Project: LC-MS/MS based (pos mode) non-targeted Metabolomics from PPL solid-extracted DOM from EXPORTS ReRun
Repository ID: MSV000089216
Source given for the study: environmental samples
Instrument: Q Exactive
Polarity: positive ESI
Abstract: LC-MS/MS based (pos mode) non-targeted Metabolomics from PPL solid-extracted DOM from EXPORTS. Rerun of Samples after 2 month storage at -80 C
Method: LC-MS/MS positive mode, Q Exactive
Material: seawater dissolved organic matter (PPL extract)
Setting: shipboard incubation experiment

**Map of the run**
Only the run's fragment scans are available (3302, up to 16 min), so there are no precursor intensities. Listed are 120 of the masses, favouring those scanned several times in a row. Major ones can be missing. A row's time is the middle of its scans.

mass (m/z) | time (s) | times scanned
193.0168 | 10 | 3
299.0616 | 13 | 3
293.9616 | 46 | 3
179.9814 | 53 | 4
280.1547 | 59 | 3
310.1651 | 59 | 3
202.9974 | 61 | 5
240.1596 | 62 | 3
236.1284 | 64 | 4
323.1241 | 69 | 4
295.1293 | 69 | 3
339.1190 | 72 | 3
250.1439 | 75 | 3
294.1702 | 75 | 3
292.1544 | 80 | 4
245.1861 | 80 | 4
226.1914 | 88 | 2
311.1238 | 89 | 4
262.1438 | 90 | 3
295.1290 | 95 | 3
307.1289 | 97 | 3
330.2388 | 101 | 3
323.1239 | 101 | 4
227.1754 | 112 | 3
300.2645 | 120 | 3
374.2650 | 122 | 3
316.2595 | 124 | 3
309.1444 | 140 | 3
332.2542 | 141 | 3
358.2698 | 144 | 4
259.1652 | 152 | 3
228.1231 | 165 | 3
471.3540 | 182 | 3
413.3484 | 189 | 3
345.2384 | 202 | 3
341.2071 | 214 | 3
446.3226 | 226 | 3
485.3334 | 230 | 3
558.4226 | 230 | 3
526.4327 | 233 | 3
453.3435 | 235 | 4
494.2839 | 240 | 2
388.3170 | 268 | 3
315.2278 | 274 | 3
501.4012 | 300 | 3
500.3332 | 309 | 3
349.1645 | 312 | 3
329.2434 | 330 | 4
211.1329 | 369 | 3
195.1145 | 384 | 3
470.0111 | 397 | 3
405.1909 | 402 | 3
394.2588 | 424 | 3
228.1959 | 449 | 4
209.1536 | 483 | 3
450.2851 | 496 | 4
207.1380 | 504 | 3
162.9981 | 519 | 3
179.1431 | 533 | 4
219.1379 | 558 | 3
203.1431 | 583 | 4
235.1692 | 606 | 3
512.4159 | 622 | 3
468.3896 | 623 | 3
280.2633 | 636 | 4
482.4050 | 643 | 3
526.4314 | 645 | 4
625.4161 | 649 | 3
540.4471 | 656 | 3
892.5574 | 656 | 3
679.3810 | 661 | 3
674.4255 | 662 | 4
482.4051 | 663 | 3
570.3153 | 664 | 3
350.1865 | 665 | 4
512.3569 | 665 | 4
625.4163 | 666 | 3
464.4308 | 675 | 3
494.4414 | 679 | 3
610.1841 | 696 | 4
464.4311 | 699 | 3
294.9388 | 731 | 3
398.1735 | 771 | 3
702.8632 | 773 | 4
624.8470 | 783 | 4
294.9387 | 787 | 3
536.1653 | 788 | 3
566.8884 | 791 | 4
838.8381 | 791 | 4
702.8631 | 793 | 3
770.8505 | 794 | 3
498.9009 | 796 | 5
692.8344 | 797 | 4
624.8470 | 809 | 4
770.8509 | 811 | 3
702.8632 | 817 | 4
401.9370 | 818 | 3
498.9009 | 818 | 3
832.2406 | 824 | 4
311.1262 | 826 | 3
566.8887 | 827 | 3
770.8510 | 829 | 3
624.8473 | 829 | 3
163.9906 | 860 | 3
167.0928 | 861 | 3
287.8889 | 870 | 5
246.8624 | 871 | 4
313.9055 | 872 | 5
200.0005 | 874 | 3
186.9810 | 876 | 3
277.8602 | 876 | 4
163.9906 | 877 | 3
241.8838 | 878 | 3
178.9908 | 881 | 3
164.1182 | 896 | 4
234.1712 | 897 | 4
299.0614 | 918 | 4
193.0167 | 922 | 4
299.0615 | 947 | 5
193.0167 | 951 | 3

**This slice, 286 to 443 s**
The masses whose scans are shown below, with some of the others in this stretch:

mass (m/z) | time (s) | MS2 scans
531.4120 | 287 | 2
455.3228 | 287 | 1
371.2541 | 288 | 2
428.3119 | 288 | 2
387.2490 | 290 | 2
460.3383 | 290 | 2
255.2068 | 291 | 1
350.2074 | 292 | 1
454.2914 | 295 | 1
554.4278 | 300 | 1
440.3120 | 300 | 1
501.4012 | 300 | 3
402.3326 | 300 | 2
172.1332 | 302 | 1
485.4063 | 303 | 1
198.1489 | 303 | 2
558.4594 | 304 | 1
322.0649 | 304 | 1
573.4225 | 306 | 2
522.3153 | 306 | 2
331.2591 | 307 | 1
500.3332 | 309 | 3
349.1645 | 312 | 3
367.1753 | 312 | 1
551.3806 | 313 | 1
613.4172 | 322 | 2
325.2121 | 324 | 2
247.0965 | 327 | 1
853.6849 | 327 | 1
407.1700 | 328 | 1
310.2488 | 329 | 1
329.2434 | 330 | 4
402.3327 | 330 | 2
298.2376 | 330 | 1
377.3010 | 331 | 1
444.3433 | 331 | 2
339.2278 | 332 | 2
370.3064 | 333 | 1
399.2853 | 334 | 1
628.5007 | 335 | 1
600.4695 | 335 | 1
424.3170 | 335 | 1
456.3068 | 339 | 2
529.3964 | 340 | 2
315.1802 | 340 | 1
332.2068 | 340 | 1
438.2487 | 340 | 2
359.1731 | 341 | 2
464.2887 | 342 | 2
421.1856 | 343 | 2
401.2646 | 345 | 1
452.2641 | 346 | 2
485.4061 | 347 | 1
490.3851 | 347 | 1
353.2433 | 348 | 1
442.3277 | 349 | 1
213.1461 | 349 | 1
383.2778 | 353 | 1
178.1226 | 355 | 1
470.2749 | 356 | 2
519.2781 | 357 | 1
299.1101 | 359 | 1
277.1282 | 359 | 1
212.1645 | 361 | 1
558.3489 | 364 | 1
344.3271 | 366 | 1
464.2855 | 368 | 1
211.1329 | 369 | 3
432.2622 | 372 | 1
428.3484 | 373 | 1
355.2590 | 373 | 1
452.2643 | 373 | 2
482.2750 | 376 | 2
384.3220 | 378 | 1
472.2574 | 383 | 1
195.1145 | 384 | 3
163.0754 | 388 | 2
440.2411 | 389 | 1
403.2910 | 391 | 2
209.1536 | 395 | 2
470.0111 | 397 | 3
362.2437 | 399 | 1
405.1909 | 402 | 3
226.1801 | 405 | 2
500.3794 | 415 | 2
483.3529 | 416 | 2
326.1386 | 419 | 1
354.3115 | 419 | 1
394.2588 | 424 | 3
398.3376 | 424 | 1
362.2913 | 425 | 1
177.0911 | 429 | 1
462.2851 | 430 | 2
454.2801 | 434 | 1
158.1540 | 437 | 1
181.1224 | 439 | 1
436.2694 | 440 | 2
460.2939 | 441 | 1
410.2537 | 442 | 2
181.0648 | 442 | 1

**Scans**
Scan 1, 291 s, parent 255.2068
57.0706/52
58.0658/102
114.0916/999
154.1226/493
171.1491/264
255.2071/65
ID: Ion formula C14H27N2O2+; adduct and structure open. (p = 1.00). Class: Fatty Acyls.
Annotated peaks: 57.0706 = C4H9+; 58.0658 = C3H8N+; 114.0916 = C6H12NO+; 154.1226 = C9H16NO+; 171.1491 = C9H19N2O+; 255.2071 = C14H27N2O2+ precursor

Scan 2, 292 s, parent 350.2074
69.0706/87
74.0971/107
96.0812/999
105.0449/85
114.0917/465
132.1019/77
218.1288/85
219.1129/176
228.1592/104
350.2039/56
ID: Likely formula C18H27N3O4 ([M+H]+, ion C18H28N3O4+). (p = 1.00). Class: Pyridines and derivatives.
Candidates for C18H27N3O4 [M+H]+, with the chance of each: 0.21 O=C(O)CCCCCNC(=O)CCCCCNC(=O)c1ccccn1 (in silico); 0.79 none of these
Annotated peaks: 69.0706 = C5H9+; 74.0971 = C4H12N+; 96.0812 = C6H10N+; 105.0449 = C6H5N2+; 114.0917 = C6H12NO+; 132.1019 = C6H14NO2+; 218.1288 = C12H16N3O+; 219.1129 = C12H15N2O2+; 228.1592 = C12H22NO3+

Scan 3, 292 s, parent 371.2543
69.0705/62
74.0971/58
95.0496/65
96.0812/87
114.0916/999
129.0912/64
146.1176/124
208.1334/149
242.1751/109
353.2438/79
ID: Likely formula C19H34N2O5 ([M+H]+, ion C19H35N2O5+). (p = 0.90). Class: Fatty Acyls.
Annotated peaks: 69.0705 = C5H9+; 74.0971 = C4H12N+; 95.0496 = C6H7O+; 96.0812 = C6H10N+; 114.0916 = C6H12NO+; 129.0912 = C7H13O2+; 146.1176 = C7H16NO2+; 208.1334 = C12H18NO2+; 242.1751 = C13H24NO3+; 353.2438 = C19H33N2O4+

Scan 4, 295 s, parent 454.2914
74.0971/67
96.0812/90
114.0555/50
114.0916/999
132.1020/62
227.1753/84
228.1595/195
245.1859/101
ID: Tentative composition C23H40N3O6+. (p = 0.78).
Annotated peaks: 74.0971 = C4H12N+; 96.0812 = C6H10N+; 114.0555 = C5H8NO2+; 114.0916 = C6H12NO+; 132.1020 = C6H14NO2+; 227.1753 = C12H23N2O2+; 228.1595 = C12H22NO3+; 245.1859 = C12H25N2O3+

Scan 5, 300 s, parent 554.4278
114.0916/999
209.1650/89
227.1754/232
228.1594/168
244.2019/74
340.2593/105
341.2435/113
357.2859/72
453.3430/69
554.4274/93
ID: Likely formula C29H55N5O5 ([M+H]+, ion C29H56N5O5+). (p = 0.98).
Annotated peaks: 114.0916 = C6H12NO+; 209.1650 = C12H21N2O+; 227.1754 = C12H23N2O2+; 228.1594 = C12H22NO3+; 244.2019 = C12H26N3O2+; 554.4274 = C29H56N5O5+ precursor

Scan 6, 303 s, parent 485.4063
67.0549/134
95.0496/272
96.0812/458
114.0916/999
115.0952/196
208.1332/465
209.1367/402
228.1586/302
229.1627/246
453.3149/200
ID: By mass alone: 114.0916 C6H12NO+, 96.0812 C6H10N+, 95.0496 C6H7O+. Candidate ion formulas, none certain: C26H53N4O4+, score 0.11.

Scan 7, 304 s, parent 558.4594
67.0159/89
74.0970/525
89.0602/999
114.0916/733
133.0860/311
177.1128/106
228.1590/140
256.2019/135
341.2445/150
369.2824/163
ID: By mass alone: 133.0860 C6H13O3+, 114.0916 C6H12NO+, 89.0602 C4H9O2+, 74.0970 C4H12N+.

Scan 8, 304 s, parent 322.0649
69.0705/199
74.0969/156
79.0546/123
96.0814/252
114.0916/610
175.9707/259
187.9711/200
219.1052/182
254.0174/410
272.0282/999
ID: By mass alone: 114.0916 C6H12NO+, 96.0814 C6H10N+, 79.0546 C6H7+, 74.0969 C4H12N+, 69.0705 C5H9+. Candidate ion formulas, none certain: C16H14ClFNO3+, score 0.16.

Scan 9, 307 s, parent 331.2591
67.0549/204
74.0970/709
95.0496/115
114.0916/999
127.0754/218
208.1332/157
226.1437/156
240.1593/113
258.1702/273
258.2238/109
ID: Tentative composition C17H35N2O4+. (p = 0.52).
Annotated peaks: 67.0549 = C5H7+; 74.0970 = C4H12N+; 95.0496 = C6H7O+; 114.0916 = C6H12NO+; 127.0754 = C7H11O2+; 258.1702 = C13H24NO4+

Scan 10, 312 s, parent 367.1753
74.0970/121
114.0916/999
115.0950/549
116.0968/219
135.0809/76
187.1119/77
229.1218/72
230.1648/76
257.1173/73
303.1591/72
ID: Tentative composition C19H27O7+. Some main peaks are unassigned, so the spectrum may be mixed.

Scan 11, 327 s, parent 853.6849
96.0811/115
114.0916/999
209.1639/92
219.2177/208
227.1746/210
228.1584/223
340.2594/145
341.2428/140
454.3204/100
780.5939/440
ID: By mass alone: 114.0916 C6H12NO+, 96.0811 C6H10N+.

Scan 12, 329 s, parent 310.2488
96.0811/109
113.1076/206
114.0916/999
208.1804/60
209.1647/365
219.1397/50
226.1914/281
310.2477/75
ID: Likely formula C17H31N3O2 ([M+H]+, ion C17H32N3O2+). (p = 0.98).
Annotated peaks: 96.0811 = C6H10N+; 113.1076 = C6H13N2+; 114.0916 = C6H12NO+; 209.1647 = C12H21N2O+; 226.1914 = C12H24N3O+; 310.2477 = C17H32N3O2+ precursor

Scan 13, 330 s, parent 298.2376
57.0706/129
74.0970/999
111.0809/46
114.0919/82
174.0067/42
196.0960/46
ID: Likely formula C17H31NO3 ([M+H]+, ion C17H32NO3+). (p = 0.82).
Annotated peaks: 57.0706 = C4H9+; 74.0970 = C4H12N+; 111.0809 = C7H11O+; 114.0919 = C6H12NO+

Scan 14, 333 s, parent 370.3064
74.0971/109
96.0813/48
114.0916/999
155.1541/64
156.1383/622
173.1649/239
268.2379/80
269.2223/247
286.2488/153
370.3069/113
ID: Ion formula C20H40N3O3+; adduct and structure open. (p = 1.00). Class: Fatty Acyls.
Annotated peaks: 74.0971 = C4H12N+; 96.0813 = C6H10N+; 114.0916 = C6H12NO+; 155.1541 = C9H19N2+; 156.1383 = C9H18NO+; 173.1649 = C9H21N2O+; 269.2223 = C15H29N2O2+; 286.2488 = C15H32N3O2+; 370.3069 = C20H40N3O3+ precursor

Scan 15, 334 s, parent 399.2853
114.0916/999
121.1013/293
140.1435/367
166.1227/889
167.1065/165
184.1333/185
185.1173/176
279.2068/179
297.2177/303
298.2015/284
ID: Likely formula C21H38N2O5 ([M+H]+, ion C21H39N2O5+). (p = 0.86). Class: Fatty Acyls.
Annotated peaks: 114.0916 = C6H12NO+; 121.1013 = C9H13+; 140.1435 = C9H18N+; 166.1227 = C10H16NO+; 167.1065 = C10H15O2+; 184.1333 = C10H18NO2+; 185.1173 = C10H17O3+; 279.2068 = C16H27N2O2+; 297.2177 = C16H29N2O3+; 298.2015 = C16H28NO4+

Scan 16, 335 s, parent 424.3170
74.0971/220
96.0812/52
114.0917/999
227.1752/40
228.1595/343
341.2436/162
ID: Tentative composition C23H42N3O4+. This ion alone may not settle the call. (p = 0.74).
Annotated peaks: 74.0971 = C4H12N+; 96.0812 = C6H10N+; 114.0917 = C6H12NO+; 227.1752 = C12H23N2O2+; 228.1595 = C12H22NO3+; 341.2436 = C18H33N2O4+

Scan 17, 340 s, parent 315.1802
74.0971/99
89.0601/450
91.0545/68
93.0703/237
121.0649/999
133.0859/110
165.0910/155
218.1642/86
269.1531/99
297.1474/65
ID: [M+H]+ of C16H26O6, probably 2-[2-[2-[2-(2-phenoxyethoxy)ethoxy]ethoxy]ethoxy]ethanol, OCCOCCOCCOCCOCCOc1ccccc1. (p = 0.70). Class: Phenol ethers.
Candidates for C16H26O6 [M+H]+, with the chance of each: 0.70 2-[2-[2-[2-(2-phenoxyethoxy)ethoxy]ethoxy]ethoxy]ethanol, OCCOCCOCCOCCOCCOc1ccccc1; 0.30 none of these
Annotated peaks: 89.0601 = C4H9O2+ (piece *CCOCCO); 91.0545 = C7H7+; 93.0703 = C7H9+; 121.0649 = C8H9O+ (piece *CCOc1ccccc1); 133.0859 = C6H13O3+ (piece *CCOCCOCCO); 165.0910 = C10H13O2+ (piece *CCOCCOc1ccccc1)

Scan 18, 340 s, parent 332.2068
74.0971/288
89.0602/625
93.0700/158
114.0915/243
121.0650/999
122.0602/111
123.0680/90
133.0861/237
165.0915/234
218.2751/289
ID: Appears at about the same time as scan 17, and the two masses fit one molecule, C16H26O6, as [M+H]+ there and [M+NH4]+ here. So this ion is probably C16H30NO6+.
Annotated peaks: 89.0602 = C4H9O2+; 93.0700 = C7H9+; 121.0650 = C8H9O+; 133.0861 = C6H13O3+; 165.0915 = C10H13O2+

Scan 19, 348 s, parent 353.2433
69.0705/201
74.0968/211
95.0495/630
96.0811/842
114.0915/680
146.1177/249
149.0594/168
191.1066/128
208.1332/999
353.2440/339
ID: Likely formula C19H32N2O4 ([M+H]+, ion C19H33N2O4+). (p = 0.84).
Annotated peaks: 69.0705 = C5H9+; 74.0968 = C4H12N+; 95.0495 = C6H7O+; 96.0811 = C6H10N+; 114.0915 = C6H12NO+; 146.1177 = C7H16NO2+; 149.0594 = C9H9O2+; 191.1066 = C12H15O2+; 208.1332 = C12H18NO2+; 353.2440 = C19H33N2O4+ precursor

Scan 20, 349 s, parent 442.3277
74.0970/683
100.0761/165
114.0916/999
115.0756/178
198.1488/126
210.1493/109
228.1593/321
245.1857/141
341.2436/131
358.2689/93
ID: Tentative composition C23H44N3O5+. (p = 0.63).
Annotated peaks: 74.0970 = C4H12N+; 100.0761 = C5H10NO+; 114.0916 = C6H12NO+; 115.0756 = C6H11O2+; 198.1488 = C11H20NO2+; 210.1493 = C12H20NO2+; 228.1593 = C12H22NO3+; 245.1857 = C12H25N2O3+; 341.2436 = C18H33N2O4+

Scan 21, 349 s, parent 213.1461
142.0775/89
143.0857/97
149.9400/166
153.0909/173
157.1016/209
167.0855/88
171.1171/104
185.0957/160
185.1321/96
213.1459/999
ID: Ion formula C10H22NaO3+; adduct and structure open. This ion alone may not settle the call.

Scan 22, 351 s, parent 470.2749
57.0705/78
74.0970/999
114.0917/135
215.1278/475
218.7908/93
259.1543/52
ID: Candidate ion formulas, none certain: C24H40NO8+, score 0.76. If C24H40NO8+: fragment formulas: 259.1543 C13H23O5+, 215.1278 C11H19O4+, 57.0705 C4H9+.

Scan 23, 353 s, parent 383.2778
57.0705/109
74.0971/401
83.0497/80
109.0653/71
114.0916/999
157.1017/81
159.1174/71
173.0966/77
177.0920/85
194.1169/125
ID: By mass alone: 159.1174 C12H15+, 157.1017 C12H13+, 114.0916 C6H12NO+, 109.0653 C7H9O+, 83.0497 C5H7O+, 74.0971 C4H12N+.

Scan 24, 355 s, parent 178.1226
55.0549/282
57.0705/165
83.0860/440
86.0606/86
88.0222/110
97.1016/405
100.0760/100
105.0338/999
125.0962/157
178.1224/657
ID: Likely formula C11H15NO ([M+H]+, ion C11H16NO+). (p = 0.88).
Candidates for C11H15NO [M+H]+, with the chance of each: 0.08 Rebemide, CCN(CC)C(=O)c1ccccc1; 0.07 N-(2-methylpropyl)benzamide, CC(C)CNC(=O)c1ccccc1; 0.85 none of these
Annotated peaks: 55.0549 = C4H7+; 57.0705 = C4H9+; 83.0860 = C6H11+; 86.0606 = C4H8NO+; 97.1016 = C7H13+; 100.0760 = C5H10NO+; 105.0338 = C7H5O+; 125.0962 = C8H13O+; 178.1224 = C11H16NO+ precursor

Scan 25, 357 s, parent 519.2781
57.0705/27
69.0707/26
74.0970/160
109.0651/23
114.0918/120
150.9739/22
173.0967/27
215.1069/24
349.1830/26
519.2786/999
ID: By mass alone: 114.0918 C6H12NO+, 109.0651 C7H9O+, 74.0970 C4H12N+, 57.0705 C4H9+.

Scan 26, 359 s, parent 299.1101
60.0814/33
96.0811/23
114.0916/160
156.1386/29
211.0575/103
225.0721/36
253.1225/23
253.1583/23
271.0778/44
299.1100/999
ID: Tentative composition C12H20NaO7+.

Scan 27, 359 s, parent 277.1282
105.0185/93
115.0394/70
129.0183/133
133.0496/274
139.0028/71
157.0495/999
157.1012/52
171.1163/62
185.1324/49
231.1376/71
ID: Tentatively Triethyl citrate, CCOC(=O)CC(O)(CC(=O)OCC)C(=O)OCC (C12H20O7, [M+H]+). (p = 0.62).
Candidates for C12H20O7 [M+H]+, with the chance of each: 0.62 Triethyl citrate, CCOC(=O)CC(O)(CC(=O)OCC)C(=O)OCC; 0.38 none of these
Annotated peaks: 105.0185 = C3H5O4+; 115.0394 = C5H7O3+; 129.0183 = C5H5O4+; 133.0496 = C5H9O4+; 157.0495 = C7H9O4+

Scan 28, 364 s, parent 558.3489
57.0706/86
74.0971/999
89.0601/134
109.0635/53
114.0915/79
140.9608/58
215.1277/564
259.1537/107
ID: By mass alone: 114.0915 C6H12NO+, 89.0601 C4H9O2+, 74.0971 C4H12N+.

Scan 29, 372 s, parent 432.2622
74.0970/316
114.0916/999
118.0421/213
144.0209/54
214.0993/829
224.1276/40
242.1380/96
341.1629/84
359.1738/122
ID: By mass alone: 114.0916 C6H12NO+, 74.0970 C4H12N+.

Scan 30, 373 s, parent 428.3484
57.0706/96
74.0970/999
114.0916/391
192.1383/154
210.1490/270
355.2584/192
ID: By mass alone: 114.0916 C6H12NO+, 74.0970 C4H12N+. Candidate ion formulas, none certain: C23H46N3O4+, score 0.43.

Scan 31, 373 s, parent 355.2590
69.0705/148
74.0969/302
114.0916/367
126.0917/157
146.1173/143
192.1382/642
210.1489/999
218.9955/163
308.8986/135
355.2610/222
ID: Tentative composition C19H35N2O4+. (p = 0.58).
Candidates for C19H31NO4 [M+NH4]+, with the chance of each: 0.13 CCOC(=O)C=CC1CCC2(CCN(C(=O)OC(C)(C)C)CC2)C1; 0.03 CCOC(=O)C=CCC1CC2(CCN(C(=O)OC(C)(C)C)CC2)C1; 0.84 none of these
Annotated peaks: 69.0705 = C5H9+; 74.0969 = C4H12N+; 114.0916 = C6H12NO+; 126.0917 = C7H12NO+; 146.1173 = C7H16NO2+; 192.1382 = C12H18NO+; 210.1489 = C12H20NO2+; 355.2610 = C19H35N2O4+ precursor

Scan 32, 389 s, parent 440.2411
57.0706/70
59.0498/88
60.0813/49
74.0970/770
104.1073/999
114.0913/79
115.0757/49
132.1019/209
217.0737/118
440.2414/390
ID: By mass alone: 132.1019 C6H14NO2+, 114.0913 C6H12NO+, 104.1073 C5H14NO+, 74.0970 C4H12N+.

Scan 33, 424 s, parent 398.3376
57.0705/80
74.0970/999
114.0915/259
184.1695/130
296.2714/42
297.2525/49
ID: Likely formula C22H43N3O3 ([M+H]+, ion C22H44N3O3+). (p = 0.90). Class: Fatty Acyls. This scan alone may not settle the call.
Annotated peaks: 57.0705 = C4H9+; 74.0970 = C4H12N+; 114.0915 = C6H12NO+; 184.1695 = C11H22NO+

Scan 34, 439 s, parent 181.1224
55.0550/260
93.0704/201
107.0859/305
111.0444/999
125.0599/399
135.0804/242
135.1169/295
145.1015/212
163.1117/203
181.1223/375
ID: Likely formula C11H16O2 ([M+H]+, ion C11H17O2+). (p = 0.85).
Annotated peaks: 55.0550 = C4H7+; 93.0704 = C7H9+; 107.0859 = C8H11+; 111.0444 = C6H7O2+; 125.0599 = C7H9O2+; 135.0804 = C9H11O+; 135.1169 = C10H15+; 145.1015 = C11H13+; 163.1117 = C11H15O+; 181.1223 = C11H17O2+ precursor

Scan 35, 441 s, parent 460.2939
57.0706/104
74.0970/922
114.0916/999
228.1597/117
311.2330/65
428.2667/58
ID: By mass alone: 114.0916 C6H12NO+, 74.0970 C4H12N+.

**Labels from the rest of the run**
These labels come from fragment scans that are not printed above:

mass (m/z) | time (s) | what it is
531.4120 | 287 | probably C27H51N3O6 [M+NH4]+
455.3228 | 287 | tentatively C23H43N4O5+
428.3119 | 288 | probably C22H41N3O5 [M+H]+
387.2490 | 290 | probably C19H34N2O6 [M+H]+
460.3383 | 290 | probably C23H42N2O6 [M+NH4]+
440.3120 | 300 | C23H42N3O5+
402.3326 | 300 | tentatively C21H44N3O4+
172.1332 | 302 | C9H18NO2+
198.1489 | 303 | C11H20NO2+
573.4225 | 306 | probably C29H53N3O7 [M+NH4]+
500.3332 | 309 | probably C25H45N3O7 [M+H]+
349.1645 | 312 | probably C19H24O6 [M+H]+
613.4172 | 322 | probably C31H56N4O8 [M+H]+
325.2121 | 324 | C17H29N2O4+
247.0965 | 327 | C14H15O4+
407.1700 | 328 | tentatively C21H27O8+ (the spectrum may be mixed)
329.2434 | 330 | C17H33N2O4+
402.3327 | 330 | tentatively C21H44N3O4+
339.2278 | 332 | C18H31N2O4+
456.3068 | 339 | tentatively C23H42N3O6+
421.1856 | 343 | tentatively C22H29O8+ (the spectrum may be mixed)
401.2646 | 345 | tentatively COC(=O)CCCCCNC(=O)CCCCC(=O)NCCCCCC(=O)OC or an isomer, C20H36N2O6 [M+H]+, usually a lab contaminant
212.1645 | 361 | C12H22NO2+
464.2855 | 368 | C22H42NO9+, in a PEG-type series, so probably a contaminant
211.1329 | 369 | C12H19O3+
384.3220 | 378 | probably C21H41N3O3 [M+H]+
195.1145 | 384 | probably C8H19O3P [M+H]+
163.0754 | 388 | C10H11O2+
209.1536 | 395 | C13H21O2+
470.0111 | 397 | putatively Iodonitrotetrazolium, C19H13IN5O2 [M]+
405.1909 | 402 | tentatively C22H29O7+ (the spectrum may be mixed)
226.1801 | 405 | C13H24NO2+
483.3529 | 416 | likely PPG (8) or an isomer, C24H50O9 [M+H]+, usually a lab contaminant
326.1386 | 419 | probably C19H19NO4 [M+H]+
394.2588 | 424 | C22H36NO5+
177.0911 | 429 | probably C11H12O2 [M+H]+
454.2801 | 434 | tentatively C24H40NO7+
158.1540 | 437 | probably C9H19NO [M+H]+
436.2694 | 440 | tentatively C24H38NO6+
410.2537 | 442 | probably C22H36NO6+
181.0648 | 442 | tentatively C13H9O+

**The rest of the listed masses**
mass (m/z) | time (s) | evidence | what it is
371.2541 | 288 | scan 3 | probably C19H34N2O5 [M+H]+
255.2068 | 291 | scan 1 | C14H27N2O2+
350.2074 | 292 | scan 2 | probably C18H27N3O4 [M+H]+
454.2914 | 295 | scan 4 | tentatively C23H40N3O6+
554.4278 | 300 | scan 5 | probably C29H55N5O5 [M+H]+
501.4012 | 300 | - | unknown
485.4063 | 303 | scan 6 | unknown
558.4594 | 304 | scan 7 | unknown
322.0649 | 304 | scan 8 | unknown
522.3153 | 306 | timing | probably [M+Na]+ of the molecule that gives 500.3332 (C25H45N3O7)
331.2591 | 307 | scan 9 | tentatively C17H35N2O4+
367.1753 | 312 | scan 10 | tentatively C19H27O7+ (the spectrum may be mixed)
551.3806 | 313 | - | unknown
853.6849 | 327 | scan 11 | unknown
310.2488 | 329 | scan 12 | probably C17H31N3O2 [M+H]+
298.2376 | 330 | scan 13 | probably C17H31NO3 [M+H]+
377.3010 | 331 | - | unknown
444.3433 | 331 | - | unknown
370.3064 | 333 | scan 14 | C20H40N3O3+
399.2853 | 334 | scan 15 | probably C21H38N2O5 [M+H]+
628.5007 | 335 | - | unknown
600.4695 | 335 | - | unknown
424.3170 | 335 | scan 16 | tentatively C23H42N3O4+
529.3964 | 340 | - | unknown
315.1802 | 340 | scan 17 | likely 2-[2-[2-[2-(2-phenoxyethoxy)ethoxy]ethoxy]ethoxy]ethanol, C16H26O6 [M+H]+, usually a lab contaminant
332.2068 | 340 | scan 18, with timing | probably [M+NH4]+ of the molecule that gives 315.1802 (C16H26O6), usually a lab contaminant
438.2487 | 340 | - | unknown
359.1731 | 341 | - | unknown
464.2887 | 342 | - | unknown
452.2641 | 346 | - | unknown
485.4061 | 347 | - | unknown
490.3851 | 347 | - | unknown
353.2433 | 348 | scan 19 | probably C19H32N2O4 [M+H]+
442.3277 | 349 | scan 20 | tentatively C23H44N3O5+
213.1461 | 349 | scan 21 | probably C10H22NaO3+
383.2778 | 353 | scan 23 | unknown
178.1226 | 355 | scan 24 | probably C11H15NO [M+H]+
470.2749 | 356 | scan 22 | unknown
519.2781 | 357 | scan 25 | unknown
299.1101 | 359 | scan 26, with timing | probably [M+Na]+ of the molecule that gives 277.1282 (tentatively Triethyl citrate), usually a lab contaminant
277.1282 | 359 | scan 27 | tentatively Triethyl citrate, C12H20O7 [M+H]+, usually a lab contaminant
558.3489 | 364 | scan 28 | unknown
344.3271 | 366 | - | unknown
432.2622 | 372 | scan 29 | unknown
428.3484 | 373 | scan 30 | unknown
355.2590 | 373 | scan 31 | tentatively C19H35N2O4+
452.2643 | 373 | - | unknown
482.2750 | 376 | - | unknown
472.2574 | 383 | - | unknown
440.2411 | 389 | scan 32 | unknown
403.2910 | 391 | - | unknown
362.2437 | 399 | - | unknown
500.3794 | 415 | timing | probably [M+NH4]+ of the molecule that gives 483.3529 (likely PPG (8) or an isomer), usually a lab contaminant
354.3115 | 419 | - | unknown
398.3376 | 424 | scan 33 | probably C22H43N3O3 [M+H]+
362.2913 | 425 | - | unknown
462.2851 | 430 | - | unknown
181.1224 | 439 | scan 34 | probably C11H16O2 [M+H]+
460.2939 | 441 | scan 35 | unknown

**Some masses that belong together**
- At 309 s, 2 masses probably come from one molecule, C25H45N3O7: 500.3332 [M+H]+ and 522.3153 [M+Na]+.
- At 340 s, 2 masses probably come from one molecule, likely 2-[2-[2-[2-(2-phenoxyethoxy)ethoxy]ethoxy]ethoxy]ethanol (C16H26O6), usually a lab contaminant: 315.1802 [M+H]+ and 332.2068 [M+NH4]+.
- At 359 s, 2 masses probably come from one molecule, tentatively Triethyl citrate (C12H20O7), usually a lab contaminant: 277.1282 [M+H]+ and 299.1101 [M+Na]+.
- At 416 s, 2 masses probably come from one molecule, likely PPG (8) or an isomer (C24H50O9), usually a lab contaminant: 483.3529 [M+H]+ and 500.3794 [M+NH4]+.